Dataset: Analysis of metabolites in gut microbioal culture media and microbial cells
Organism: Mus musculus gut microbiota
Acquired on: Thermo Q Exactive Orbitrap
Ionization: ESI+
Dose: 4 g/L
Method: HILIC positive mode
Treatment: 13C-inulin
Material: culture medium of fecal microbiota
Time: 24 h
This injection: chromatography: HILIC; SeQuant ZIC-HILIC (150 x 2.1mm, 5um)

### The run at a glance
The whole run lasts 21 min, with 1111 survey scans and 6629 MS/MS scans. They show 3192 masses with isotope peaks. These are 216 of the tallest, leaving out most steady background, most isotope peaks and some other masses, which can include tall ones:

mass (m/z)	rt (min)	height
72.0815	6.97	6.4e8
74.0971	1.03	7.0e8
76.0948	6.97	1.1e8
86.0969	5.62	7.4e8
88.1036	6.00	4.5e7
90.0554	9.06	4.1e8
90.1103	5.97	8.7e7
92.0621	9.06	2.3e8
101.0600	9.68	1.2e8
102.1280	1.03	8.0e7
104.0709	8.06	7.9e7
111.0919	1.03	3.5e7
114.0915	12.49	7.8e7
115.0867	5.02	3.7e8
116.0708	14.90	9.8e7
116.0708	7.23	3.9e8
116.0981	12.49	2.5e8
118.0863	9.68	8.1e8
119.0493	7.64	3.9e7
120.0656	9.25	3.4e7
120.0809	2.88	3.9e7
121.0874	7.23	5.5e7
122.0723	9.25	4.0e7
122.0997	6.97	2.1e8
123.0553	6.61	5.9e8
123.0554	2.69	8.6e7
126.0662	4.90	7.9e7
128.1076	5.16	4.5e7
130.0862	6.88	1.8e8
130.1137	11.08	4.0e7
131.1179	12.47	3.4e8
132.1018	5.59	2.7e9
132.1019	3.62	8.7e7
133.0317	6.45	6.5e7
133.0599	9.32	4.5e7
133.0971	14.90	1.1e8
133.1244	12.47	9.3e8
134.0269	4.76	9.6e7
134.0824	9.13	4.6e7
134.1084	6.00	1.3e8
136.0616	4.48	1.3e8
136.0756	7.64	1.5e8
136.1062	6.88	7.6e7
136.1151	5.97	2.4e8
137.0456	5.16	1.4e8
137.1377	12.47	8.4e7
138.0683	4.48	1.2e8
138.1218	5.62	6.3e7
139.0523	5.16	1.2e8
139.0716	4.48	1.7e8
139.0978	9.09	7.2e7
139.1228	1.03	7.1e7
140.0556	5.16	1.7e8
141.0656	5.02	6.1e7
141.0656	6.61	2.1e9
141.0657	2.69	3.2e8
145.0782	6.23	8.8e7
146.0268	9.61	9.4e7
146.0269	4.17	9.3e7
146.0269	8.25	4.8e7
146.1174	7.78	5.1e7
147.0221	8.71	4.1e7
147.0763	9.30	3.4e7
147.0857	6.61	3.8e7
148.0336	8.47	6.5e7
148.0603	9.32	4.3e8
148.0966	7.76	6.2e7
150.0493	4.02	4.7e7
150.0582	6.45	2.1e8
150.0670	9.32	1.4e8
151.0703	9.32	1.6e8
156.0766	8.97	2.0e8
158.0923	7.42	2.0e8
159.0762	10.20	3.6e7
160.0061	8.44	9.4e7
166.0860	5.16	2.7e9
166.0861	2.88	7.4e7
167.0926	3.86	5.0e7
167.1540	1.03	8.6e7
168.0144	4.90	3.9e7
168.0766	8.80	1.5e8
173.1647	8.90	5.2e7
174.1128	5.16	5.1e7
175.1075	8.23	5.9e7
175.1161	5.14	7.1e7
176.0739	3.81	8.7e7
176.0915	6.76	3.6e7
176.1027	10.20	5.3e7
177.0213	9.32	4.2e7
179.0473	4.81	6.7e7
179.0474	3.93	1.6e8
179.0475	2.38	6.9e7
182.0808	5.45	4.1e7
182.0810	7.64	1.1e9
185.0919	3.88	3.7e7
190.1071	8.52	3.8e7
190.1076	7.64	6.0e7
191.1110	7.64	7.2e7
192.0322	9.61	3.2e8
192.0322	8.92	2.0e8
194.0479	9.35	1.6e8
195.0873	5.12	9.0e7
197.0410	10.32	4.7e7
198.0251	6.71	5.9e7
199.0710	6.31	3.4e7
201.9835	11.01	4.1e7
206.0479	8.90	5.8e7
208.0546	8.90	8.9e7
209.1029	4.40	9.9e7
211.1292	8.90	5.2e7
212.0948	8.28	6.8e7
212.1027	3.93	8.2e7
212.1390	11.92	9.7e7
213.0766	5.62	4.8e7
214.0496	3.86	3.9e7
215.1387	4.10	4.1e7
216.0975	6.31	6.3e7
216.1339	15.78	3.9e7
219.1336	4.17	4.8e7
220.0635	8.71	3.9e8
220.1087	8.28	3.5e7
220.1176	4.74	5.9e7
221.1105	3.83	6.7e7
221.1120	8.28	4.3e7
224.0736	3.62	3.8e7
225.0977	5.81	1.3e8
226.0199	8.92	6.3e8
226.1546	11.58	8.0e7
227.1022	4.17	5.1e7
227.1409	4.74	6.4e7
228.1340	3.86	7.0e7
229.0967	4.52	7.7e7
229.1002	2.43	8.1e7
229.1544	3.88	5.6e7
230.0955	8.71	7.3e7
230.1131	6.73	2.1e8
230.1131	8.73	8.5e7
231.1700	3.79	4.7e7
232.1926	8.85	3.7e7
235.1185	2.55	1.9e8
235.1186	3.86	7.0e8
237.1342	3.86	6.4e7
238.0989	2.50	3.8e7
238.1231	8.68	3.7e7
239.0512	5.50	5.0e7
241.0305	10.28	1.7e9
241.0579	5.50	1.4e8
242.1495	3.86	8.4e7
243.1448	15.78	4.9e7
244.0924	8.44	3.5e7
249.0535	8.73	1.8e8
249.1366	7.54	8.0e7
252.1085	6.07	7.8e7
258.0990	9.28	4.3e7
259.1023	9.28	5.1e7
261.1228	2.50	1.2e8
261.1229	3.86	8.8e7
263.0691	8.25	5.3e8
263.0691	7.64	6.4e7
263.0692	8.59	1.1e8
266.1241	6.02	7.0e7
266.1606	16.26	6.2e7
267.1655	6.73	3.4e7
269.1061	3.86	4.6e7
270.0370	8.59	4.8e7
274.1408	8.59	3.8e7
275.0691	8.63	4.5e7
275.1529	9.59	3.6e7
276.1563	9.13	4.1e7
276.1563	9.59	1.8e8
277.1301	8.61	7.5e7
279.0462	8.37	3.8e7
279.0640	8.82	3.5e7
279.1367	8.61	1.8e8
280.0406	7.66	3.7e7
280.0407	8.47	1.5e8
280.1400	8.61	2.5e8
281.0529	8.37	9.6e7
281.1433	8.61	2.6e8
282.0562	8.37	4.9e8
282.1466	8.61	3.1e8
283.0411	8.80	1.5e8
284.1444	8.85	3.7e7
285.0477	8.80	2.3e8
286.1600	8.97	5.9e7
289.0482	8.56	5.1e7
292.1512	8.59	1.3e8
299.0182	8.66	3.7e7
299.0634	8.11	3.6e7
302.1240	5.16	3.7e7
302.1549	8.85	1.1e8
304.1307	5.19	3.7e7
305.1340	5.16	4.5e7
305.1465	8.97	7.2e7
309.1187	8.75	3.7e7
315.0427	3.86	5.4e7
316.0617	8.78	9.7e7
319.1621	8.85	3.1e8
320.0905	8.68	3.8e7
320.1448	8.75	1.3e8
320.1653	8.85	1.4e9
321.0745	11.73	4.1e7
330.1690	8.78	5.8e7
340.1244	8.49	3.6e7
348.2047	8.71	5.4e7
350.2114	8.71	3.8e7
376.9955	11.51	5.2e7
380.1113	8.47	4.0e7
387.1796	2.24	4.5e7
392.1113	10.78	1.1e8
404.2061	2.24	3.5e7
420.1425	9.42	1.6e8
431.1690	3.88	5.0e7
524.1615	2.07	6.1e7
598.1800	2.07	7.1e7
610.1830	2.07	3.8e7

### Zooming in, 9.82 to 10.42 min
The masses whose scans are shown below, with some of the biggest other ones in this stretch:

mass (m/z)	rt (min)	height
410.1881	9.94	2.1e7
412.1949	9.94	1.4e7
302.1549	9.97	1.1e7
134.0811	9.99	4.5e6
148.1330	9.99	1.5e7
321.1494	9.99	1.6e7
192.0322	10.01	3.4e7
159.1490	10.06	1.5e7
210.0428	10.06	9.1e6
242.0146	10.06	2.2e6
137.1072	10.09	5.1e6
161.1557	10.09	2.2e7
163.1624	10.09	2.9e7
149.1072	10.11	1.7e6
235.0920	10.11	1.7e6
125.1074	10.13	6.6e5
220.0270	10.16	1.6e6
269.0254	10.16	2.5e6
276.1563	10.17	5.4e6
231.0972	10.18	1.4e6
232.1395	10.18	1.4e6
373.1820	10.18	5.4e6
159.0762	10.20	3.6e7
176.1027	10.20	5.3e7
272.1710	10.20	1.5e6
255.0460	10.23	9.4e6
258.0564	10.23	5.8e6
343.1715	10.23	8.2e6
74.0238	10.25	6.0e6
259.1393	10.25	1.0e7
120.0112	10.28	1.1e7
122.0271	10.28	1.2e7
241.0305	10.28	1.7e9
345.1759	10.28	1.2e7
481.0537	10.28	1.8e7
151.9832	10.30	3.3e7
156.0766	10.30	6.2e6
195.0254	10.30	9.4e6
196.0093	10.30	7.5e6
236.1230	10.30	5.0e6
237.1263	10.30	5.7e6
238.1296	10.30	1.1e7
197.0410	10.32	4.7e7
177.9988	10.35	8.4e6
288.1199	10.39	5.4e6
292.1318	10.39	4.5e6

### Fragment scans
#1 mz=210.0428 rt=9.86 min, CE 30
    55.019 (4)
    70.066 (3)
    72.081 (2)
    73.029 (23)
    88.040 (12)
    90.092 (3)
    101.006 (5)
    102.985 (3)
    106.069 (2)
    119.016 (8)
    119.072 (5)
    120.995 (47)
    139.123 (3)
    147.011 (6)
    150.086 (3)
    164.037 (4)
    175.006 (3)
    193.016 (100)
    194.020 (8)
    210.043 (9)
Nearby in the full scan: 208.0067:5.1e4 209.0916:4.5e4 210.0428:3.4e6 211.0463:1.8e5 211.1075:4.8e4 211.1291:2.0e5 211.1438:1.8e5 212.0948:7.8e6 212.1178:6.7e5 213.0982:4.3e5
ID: Ion C6H12NO5S+, likely [M+H]+ of C6H11NO5S; structure open. Class: Carboxylic acids and derivatives.
Peak formulas, by exact mass:
73.029 C3H5O2+ loss of C3H7NO3S
88.040 C3H6NO2+ loss of C3H6O3S
101.006 C4H5OS+ loss of C2H7NO4
119.016 C4H7O2S+ loss of C2H5NO3
120.995 C3H5O3S+ loss of C3H7NO2
147.011 C5H7O3S+ loss of CH5NO2
193.016 C6H9O5S+ loss of NH3
210.043 C6H12NO5S+ precursor
Structure candidates for C6H11NO5S [M+H]+, most likely first:
2-amino-3-(2-carboxy-2-hydroxyethyl)sulfanylpropanoic acid, NC(CSCC(O)C(=O)O)C(=O)O 30%
not listed 70%

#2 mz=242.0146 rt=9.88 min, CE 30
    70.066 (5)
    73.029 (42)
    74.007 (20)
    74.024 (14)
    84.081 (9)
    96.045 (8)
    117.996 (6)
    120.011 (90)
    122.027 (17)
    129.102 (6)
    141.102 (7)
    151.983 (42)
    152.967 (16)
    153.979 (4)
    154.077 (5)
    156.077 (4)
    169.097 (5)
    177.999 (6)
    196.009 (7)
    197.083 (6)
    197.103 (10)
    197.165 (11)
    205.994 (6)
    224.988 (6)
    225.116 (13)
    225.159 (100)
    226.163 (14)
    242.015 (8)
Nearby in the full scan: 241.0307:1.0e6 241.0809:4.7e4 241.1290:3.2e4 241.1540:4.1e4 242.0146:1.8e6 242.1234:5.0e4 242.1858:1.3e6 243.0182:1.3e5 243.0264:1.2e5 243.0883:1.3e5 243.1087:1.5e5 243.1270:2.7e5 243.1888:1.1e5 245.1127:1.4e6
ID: The ion is C6H12NO5S2+. Class: Carboxylic acids and derivatives.
Peak formulas, by exact mass:
70.066 C4H8N+ loss of C2H4O5S2
73.029 C3H5O2+ loss of C3H7NO3S2
74.007 C2H4NS+ loss of C4H8O5S
74.024 C2H4NO2+ loss of C4H8O3S2
84.081 C5H10N+ loss of CH2O5S2
96.045 C5H6NO+
117.996 C3H4NO2S+ loss of C3H8O3S
120.011 C3H6NO2S+ loss of C3H6O3S
122.027 C3H8NO2S+ loss of C3H4O3S
151.983 C3H6NO2S2+ loss of C3H6O3
152.967 C3H5O3S2+ loss of C3H7NO2
177.999 C5H8NO2S2+ loss of CH2O2 + H2O
196.009 C5H10NO3S2+ loss of CH2O2
205.994 C6H8NO3S2+ loss of 2 H2O
224.988 C6H9O5S2+ loss of NH3
242.015 C6H12NO5S2+ precursor

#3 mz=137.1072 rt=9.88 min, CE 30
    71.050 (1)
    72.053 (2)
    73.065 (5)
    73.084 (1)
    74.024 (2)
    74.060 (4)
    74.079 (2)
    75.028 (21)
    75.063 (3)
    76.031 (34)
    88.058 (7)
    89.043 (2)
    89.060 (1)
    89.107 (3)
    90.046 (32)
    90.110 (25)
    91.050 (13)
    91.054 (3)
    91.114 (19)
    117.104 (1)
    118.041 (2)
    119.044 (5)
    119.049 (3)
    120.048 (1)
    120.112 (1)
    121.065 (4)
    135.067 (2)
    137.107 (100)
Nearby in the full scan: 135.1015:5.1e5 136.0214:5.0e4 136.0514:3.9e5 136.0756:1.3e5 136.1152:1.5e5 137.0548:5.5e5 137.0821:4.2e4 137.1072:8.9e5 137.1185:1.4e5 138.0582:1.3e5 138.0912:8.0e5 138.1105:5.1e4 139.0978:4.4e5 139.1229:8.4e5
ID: Fragments with one fitting formula: 91.054 C7H7+. No confident formula. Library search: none.

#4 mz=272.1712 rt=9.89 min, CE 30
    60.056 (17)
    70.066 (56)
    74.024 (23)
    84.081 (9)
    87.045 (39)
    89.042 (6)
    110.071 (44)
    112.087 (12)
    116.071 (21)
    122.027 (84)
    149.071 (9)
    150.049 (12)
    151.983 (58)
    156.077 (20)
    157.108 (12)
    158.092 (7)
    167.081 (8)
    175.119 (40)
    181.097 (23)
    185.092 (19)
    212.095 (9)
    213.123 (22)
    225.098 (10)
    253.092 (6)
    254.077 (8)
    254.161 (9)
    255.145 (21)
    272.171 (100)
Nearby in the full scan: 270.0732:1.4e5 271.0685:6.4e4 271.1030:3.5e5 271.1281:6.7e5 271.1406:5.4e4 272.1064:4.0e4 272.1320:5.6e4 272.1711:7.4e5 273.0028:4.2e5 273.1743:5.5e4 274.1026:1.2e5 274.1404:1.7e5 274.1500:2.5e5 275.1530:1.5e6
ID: Ion C11H22N5O3+, likely [M+H]+ of C11H21N5O3; structure open. Class: Carboxylic acids and derivatives.
Peak formulas, by exact mass:
70.066 C4H8N+
74.024 C2H4NO2+ loss of C9H18N4O
84.081 C5H10N+ loss of C6H12N4O3
87.045 C4H7O2+ loss of C7H15N5O
110.071 C5H8N3+ loss of C6H14N2O3
112.087 C5H10N3+ loss of C6H12N2O3
116.071 C5H10NO2+ loss of C6H12N4O
149.071 C8H9N2O+
156.077 C6H10N3O2+ loss of C5H12N2O
157.108 C6H13N4O+ loss of C5H9NO2
158.092 C6H12N3O2+ loss of C5H10N2O
167.081 C8H11N2O2+ loss of C3H11N3O
175.119 C6H15N4O2+ loss of C5H7NO
181.097 C9H13N2O2+ loss of C2H9N3O
185.092 C8H13N2O3+ loss of C3H9N3
213.123 C10H17N2O3+ loss of CH5N3
254.161 C11H20N5O2+ loss of H2O
255.145 C11H19N4O3+ loss of NH3
272.171 C11H22N5O3+ precursor

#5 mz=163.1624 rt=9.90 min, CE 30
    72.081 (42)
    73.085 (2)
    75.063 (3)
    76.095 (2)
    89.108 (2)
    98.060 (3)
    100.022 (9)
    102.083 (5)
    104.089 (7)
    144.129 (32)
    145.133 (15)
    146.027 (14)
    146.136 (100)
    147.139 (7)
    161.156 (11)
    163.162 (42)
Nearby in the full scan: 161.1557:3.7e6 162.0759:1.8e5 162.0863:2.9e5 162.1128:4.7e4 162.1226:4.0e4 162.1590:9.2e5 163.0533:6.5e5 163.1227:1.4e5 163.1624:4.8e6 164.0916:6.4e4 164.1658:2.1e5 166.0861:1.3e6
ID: Mass differences fit NH3 to 146.136. No confident formula. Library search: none.

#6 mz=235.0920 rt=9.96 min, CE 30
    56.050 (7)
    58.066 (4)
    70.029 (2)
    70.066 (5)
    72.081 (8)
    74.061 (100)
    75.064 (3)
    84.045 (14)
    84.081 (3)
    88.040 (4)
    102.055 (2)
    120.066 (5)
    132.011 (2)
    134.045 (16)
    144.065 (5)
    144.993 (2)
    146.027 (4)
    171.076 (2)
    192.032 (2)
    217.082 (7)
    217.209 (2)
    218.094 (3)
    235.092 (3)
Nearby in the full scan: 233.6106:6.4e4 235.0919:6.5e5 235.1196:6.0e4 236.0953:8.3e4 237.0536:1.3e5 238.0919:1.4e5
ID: Ion C8H15N2O6+, likely [M+H]+ of C8H14N2O6; structure open. Class: Carboxylic acids and derivatives.
Peak formulas, by exact mass:
56.050 C3H6N+ loss of C5H9NO6
70.066 C4H8N+ loss of C4H7NO6
72.081 C4H10N+ loss of C4H5NO6
74.061 C3H8NO+ loss of C5H7NO5
84.045 C4H6NO+ loss of C4H9NO5
120.066 C4H10NO3+ loss of C4H5NO3
134.045 C4H8NO4+ loss of C4H7NO2
144.065 C6H10NO3+ loss of C2H5NO3
217.082 C8H13N2O5+ loss of H2O
235.092 C8H15N2O6+ precursor
Structure candidates for C8H14N2O6 [M+H]+, most likely first:
Thr-Asp, CC(O)C(N)C(=O)NC(CC(=O)O)C(=O)O 43%
not listed 57%

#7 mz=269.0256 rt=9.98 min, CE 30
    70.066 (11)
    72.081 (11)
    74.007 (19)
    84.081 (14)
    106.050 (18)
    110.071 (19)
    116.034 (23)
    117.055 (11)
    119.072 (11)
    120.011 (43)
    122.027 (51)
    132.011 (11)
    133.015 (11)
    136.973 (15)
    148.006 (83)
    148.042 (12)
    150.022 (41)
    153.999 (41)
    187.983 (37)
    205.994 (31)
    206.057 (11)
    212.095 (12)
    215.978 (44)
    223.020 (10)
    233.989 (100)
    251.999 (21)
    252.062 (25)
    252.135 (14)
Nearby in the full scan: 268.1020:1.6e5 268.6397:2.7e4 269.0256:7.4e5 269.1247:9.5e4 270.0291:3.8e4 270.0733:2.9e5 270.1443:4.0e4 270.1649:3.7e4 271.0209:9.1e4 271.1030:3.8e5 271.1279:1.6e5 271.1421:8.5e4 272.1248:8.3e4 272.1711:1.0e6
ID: Ion C7H13N2O5S2+, likely [M+H]+ of C7H12N2O5S2; structure open. Class: Carboxylic acids and derivatives.
Peak formulas, by exact mass:
70.066 C4H8N+ loss of C3H5NO5S2
72.081 C4H10N+ loss of C3H3NO5S2
74.007 C2H4NS+ loss of C5H9NO5S
84.081 C5H10N+ loss of C2H3NO5S2
106.050 C3H8NO3+ loss of C4H5NO2S2
116.034 C4H6NO3+ loss of C3H7NO2S2
117.055 C5H9O3+ loss of C2H4N2O2S2
120.011 C3H6NO2S+ loss of C4H7NO3S
122.027 C3H8NO2S+ loss of C4H5NO3S
132.011 C4H6NO2S+ loss of C3H7NO3S
133.015 C5H9S2+ loss of C2H4N2O5
136.973 C3H5O2S2+ loss of C4H8N2O3
148.006 C4H6NO3S+ loss of C3H7NO2S
148.042 C5H10NO2S+ loss of C2H3NO3S
150.022 C4H8NO3S+ loss of C3H5NO2S
153.999 C3H8NO2S2+ loss of C4H5NO3
187.983 C6H6NO2S2+
205.994 C6H8NO3S2+ loss of CH5NO2
215.978 C7H6NO3S2+ loss of 2 H2O + NH3
223.020 C6H11N2O3S2+ loss of CH2O2
233.989 C7H8NO4S2+ loss of H2O + NH3
251.999 C7H10NO5S2+ loss of NH3

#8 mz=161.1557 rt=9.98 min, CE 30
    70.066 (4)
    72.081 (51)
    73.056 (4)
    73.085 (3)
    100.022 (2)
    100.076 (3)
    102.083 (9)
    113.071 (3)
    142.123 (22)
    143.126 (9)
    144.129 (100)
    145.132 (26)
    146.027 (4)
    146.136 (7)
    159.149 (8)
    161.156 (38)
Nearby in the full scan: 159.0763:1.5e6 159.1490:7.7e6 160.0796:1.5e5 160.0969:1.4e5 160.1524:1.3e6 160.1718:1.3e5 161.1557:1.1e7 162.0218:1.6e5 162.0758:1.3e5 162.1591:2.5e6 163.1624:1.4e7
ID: The ion is C8H19N2O+. The selected precursor is its M+2 isotope peak.

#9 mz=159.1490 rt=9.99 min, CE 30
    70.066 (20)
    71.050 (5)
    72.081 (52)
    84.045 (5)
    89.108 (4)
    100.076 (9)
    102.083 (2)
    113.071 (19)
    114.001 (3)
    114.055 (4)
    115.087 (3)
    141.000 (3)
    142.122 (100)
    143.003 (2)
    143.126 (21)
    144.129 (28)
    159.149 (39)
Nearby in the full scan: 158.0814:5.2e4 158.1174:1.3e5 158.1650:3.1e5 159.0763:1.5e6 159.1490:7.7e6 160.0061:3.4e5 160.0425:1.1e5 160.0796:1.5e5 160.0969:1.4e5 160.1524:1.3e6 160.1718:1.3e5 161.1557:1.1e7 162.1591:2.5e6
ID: Ion C8H19N2O+, likely [M+H]+ of C8H18N2O; structure open. Class: Carboximidic acids and derivatives.
Peak formulas, by exact mass:
70.066 C4H8N+ loss of C4H11NO
71.050 C4H7O+ loss of C4H12N2
72.081 C4H10N+ loss of C4H9NO
84.045 C4H6NO+
100.076 C5H10NO+ loss of C3H9N
142.122 C8H16NO+ loss of NH3
159.149 C8H19N2O+ precursor
Structure candidates for C8H18N2O [M+H]+, most likely first:
CCC=C(O)NCCCCN (in silico) 12%
not listed 88%

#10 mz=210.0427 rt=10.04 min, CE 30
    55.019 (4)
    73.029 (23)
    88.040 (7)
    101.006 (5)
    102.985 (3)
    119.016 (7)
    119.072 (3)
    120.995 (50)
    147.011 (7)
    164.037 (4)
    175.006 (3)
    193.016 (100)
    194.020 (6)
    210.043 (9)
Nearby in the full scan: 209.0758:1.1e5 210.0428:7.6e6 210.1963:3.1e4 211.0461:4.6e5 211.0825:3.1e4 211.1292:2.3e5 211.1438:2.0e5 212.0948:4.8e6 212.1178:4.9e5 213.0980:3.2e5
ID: The ion is C6H12NO5S+. Class: Carboxylic acids and derivatives.
Peak formulas, by exact mass:
55.019 C3H3O+ loss of C3H9NO4S
73.029 C3H5O2+ loss of C3H7NO3S
88.040 C3H6NO2+ loss of C3H6O3S
101.006 C4H5OS+ loss of C2H7NO4
119.016 C4H7O2S+ loss of C2H5NO3
120.995 C3H5O3S+ loss of C3H7NO2
147.011 C5H7O3S+ loss of CH5NO2
193.016 C6H9O5S+ loss of NH3
210.043 C6H12NO5S+ precursor

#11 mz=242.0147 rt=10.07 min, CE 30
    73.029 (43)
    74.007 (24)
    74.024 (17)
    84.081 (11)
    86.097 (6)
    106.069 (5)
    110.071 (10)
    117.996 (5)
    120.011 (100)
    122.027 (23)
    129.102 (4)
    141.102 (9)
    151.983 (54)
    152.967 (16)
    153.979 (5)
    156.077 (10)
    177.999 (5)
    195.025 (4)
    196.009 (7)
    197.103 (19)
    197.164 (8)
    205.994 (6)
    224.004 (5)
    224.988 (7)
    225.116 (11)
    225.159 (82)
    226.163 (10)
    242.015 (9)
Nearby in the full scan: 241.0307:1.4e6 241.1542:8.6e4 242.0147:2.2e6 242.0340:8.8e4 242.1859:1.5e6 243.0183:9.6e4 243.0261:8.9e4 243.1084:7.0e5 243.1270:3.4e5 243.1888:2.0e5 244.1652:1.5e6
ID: Tentatively 3-Mercaptolactate-cysteine disulfide, NC(CSSCC(O)C(=O)O)C(=O)O or a related isomer (C6H11NO5S2, [M+H]+). Class: Carboxylic acids and derivatives.
Peak formulas, by exact mass:
73.029 C3H5O2+ loss of C3H7NO3S2
74.007 C2H4NS+ loss of C4H8O5S
74.024 C2H4NO2+ loss of C4H8O3S2
84.081 C5H10N+ loss of CH2O5S2
86.097 C5H12N+ loss of CO5S2
106.069 C4H12NS+ loss of C2O5S
117.996 C3H4NO2S+ loss of C3H8O3S
120.011 C3H6NO2S+ loss of C3H6O3S
122.027 C3H8NO2S+ loss of C3H4O3S
151.983 C3H6NO2S2+ loss of C3H6O3
152.967 C3H5O3S2+ loss of C3H7NO2
177.999 C5H8NO2S2+ loss of CH2O2 + H2O
196.009 C5H10NO3S2+ loss of CH2O2
205.994 C6H8NO3S2+ loss of 2 H2O
224.004 C6H10NO4S2+ loss of H2O
224.988 C6H9O5S2+ loss of NH3
242.015 C6H12NO5S2+ precursor
Structure candidates for C6H11NO5S2 [M+H]+, most likely first:
3-Mercaptolactate-cysteine disulfide, NC(CSSCC(O)C(=O)O)C(=O)O 35%
not listed 65%

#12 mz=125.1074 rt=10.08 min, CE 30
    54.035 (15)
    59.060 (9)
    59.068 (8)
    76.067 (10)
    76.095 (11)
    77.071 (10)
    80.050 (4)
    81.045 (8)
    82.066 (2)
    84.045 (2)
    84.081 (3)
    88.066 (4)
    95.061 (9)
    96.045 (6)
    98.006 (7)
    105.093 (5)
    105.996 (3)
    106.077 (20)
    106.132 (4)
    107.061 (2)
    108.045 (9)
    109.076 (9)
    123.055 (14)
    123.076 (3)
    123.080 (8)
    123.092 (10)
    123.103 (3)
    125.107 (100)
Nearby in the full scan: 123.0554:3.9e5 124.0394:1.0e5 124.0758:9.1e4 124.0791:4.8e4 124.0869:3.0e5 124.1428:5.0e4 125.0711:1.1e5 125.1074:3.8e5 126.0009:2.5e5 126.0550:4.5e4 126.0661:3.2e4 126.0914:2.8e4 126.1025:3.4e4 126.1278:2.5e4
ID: Best ion formula, uncertain: C7H13N2+. May be an in-source fragment.

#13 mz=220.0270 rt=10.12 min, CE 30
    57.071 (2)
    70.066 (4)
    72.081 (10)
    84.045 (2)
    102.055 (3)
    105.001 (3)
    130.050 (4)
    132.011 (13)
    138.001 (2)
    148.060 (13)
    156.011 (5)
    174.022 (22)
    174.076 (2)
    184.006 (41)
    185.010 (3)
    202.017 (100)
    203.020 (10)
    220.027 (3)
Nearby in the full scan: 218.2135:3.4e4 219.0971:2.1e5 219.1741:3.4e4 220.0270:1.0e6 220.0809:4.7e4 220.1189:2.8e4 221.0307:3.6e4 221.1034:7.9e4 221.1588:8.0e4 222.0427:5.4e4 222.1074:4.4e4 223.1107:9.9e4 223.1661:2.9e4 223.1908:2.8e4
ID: The ion is C7H10NO5S+. Class: Carboxylic acids and derivatives.
Peak formulas, by exact mass:
70.066 C4H8N+ loss of C3H2O5S
72.081 C4H10N+ loss of C3O5S
132.011 C4H6NO2S+ loss of C3H4O3
148.060 C5H10NO4+ loss of C2OS
156.011 C6H6NO2S+ loss of CH2O2 + H2O
174.022 C6H8NO3S+ loss of CH2O2
184.006 C7H6NO3S+ loss of 2 H2O
202.017 C7H8NO4S+ loss of H2O
220.027 C7H10NO5S+ precursor

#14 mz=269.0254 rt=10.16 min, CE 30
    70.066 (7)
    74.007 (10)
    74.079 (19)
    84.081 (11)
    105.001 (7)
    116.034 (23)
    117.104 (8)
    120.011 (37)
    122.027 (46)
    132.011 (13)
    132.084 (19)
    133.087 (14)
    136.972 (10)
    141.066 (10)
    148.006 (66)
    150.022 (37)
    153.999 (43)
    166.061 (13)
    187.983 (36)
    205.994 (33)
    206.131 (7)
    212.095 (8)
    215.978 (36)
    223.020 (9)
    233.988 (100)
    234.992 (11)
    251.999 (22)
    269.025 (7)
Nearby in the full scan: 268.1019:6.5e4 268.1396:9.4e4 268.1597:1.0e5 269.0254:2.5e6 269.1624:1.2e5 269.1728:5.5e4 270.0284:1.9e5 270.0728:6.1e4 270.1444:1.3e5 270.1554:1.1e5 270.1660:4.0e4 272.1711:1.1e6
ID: Ion C7H13N2O5S2+, likely [M+H]+ of C7H12N2O5S2; structure open. Class: Carboxylic acids and derivatives.
Peak formulas, by exact mass:
70.066 C4H8N+ loss of C3H5NO5S2
74.007 C2H4NS+ loss of C5H9NO5S
84.081 C5H10N+ loss of C2H3NO5S2
105.001 C3H5O2S+ loss of C4H8N2O3S
116.034 C4H6NO3+ loss of C3H7NO2S2
120.011 C3H6NO2S+ loss of C4H7NO3S
122.027 C3H8NO2S+ loss of C4H5NO3S
132.011 C4H6NO2S+ loss of C3H7NO3S
136.972 C3H5O2S2+ loss of C4H8N2O3
141.066 C6H9N2O2+ loss of CH4O3S2
148.006 C4H6NO3S+ loss of C3H7NO2S
150.022 C4H8NO3S+ loss of C3H5NO2S
153.999 C3H8NO2S2+ loss of C4H5NO3
187.983 C6H6NO2S2+
205.994 C6H8NO3S2+ loss of CH5NO2
215.978 C7H6NO3S2+ loss of 2 H2O + NH3
223.020 C6H11N2O3S2+ loss of CH2O2
233.988 C7H8NO4S2+ loss of H2O + NH3
251.999 C7H10NO5S2+ loss of NH3
269.025 C7H13N2O5S2+ precursor

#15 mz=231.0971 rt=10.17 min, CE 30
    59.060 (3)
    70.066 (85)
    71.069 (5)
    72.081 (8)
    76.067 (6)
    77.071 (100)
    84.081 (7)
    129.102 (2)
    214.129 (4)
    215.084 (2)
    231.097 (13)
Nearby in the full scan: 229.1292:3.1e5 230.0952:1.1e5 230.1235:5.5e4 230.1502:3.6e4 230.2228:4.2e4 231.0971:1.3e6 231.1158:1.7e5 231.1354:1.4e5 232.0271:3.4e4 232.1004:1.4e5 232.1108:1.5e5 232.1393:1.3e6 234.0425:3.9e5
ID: Ion C9H15N2O5+, likely [M+H]+ of C9H14N2O5; structure open.
Peak formulas, by exact mass:
70.066 C4H8N+ loss of C5H7NO5
72.081 C4H10N+ loss of C5H5NO5
77.071 C2H9N2O+ loss of C7H6O4
84.081 C5H10N+ loss of C4H5NO5
231.097 C9H15N2O5+ precursor
Structure candidates for C9H14N2O5 [M+H]+, most likely first:
H-Pro-Asp-OH, O=C(O)CC(NC(=O)C1CCCN1)C(=O)O 50%
not listed 50%

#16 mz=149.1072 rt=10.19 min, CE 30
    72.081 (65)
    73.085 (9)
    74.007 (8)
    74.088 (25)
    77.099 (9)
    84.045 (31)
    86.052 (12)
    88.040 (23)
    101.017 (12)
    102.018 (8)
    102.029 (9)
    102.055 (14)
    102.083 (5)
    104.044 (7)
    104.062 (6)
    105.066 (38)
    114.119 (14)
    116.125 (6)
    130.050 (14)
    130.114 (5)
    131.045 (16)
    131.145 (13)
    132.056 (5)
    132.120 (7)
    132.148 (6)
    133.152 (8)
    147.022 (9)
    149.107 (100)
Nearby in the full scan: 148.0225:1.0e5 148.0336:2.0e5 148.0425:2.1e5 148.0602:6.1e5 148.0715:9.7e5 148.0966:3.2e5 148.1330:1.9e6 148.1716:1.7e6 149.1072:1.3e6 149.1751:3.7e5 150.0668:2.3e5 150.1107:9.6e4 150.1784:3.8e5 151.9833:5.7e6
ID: Best ion formula, uncertain: C9H13N2+.

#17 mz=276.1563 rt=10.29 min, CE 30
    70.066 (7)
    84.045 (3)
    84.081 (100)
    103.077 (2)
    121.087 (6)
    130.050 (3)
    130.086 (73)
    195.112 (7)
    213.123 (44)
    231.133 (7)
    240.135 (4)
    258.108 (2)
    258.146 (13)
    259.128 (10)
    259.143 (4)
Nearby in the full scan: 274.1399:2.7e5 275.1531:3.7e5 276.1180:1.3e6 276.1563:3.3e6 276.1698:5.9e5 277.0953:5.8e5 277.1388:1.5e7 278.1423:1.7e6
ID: Level 3: C11H21N3O5 | [M+H]+ | NC(CCCCNC(=O)CCC(N)C(=O)O)C(=O)O or isomer. Compound class: Organic acids and derivatives / Carboxylic acids and derivatives.
Peak formulas, by exact mass:
70.066 C4H8N+
84.045 C4H6NO+ loss of C7H16N2O4
84.081 C5H10N+ loss of C6H12N2O5
130.050 C5H8NO3+ loss of C6H14N2O2
130.086 C6H12NO2+ loss of C5H10N2O3
195.112 C10H15N2O2+
213.123 C10H17N2O3+ loss of CH5NO2
231.133 C10H19N2O4+ loss of CH3NO
258.146 C11H20N3O4+ loss of H2O
259.128 C11H19N2O5+ loss of NH3

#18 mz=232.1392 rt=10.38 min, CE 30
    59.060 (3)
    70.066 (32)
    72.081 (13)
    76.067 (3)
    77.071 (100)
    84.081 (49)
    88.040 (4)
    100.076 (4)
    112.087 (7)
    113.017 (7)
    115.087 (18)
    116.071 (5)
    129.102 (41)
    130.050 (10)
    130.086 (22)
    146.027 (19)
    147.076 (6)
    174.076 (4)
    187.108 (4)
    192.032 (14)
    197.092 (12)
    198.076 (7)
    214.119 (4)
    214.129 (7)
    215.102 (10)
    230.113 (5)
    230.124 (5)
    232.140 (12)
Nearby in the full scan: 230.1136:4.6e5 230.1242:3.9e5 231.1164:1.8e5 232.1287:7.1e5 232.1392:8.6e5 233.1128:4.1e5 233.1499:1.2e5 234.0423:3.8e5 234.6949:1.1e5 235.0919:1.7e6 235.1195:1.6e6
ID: Fragments with one fitting formula: 147.076 C5H11N2O3+, 129.102 C6H13N2O+, 115.087 C5H11N2O+, 112.087 C5H10N3+, 77.071 C2H9N2O+, 72.081 C4H10N+, 70.066 C4H8N+. Ranked ion formulas (unconfirmed): C8H18N5O3+ 0.33. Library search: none.

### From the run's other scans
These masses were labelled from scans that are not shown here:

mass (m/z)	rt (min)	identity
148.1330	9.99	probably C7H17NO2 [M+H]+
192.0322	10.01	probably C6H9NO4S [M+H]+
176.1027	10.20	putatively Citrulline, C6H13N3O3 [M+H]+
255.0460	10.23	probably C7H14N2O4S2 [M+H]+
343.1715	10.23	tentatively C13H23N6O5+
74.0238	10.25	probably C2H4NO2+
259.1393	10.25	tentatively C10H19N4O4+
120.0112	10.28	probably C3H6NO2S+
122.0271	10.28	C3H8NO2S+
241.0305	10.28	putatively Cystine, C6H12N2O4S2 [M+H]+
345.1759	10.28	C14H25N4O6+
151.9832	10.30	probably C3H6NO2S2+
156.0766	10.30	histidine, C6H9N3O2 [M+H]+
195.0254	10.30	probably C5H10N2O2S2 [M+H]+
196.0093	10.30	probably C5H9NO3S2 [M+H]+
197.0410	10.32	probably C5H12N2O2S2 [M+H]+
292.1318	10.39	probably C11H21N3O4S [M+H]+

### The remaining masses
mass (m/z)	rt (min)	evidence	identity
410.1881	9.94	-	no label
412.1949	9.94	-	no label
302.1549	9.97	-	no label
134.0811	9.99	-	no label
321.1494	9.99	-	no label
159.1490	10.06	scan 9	probably C8H18N2O [M+H]+
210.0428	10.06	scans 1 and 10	probably C6H11NO5S [M+H]+
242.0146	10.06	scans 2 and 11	tentatively 3-Mercaptolactate-cysteine disulfide or an isomer, C6H11NO5S2 [M+H]+
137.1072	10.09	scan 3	no label
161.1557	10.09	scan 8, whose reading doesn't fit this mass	no label
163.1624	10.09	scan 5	no label
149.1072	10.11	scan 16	tentatively C9H13N2+
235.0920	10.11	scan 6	probably C8H14N2O6 [M+H]+
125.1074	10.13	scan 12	tentatively C7H13N2+
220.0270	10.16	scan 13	C7H10NO5S+
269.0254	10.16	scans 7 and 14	probably C7H12N2O5S2 [M+H]+
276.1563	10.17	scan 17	tentatively NC(CCCCNC(=O)CCC(N)C(=O)O)C(=O)O or an isomer, C11H21N3O5 [M+H]+
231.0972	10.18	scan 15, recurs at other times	probably C9H14N2O5 [M+H]+ (perhaps background, or a peak's tail)
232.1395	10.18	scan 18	no label
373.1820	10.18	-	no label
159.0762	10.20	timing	probably [M+H-NH3]+ of the molecule that gives 176.1027 (putatively Citrulline)
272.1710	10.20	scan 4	probably C11H21N5O3 [M+H]+
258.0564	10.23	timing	probably [M+NH4]+ of the molecule that gives 241.0305 (putatively Cystine)
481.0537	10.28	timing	probably [2M+H]+ of the molecule that gives 241.0305 (putatively Cystine)
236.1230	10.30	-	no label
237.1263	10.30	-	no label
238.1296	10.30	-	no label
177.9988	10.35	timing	probably [M+H-NH3]+ of the molecule that gives 195.0254 (C5H10N2O2S2)
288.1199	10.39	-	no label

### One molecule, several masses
- At 10.20 min, 2 masses probably come from one molecule, putatively Citrulline (C6H13N3O3): 176.1027 [M+H]+ and 159.0762 [M+H-NH3]+.
- At 10.28 min, 3 masses probably come from one molecule, putatively Cystine (C6H12N2O4S2): 241.0305 [M+H]+, 258.0564 [M+NH4]+ and 481.0537 [2M+H]+.
- At 10.30 min, 2 masses probably come from one molecule, C5H10N2O2S2: 195.0254 [M+H]+ and 177.9988 [M+H-NH3]+.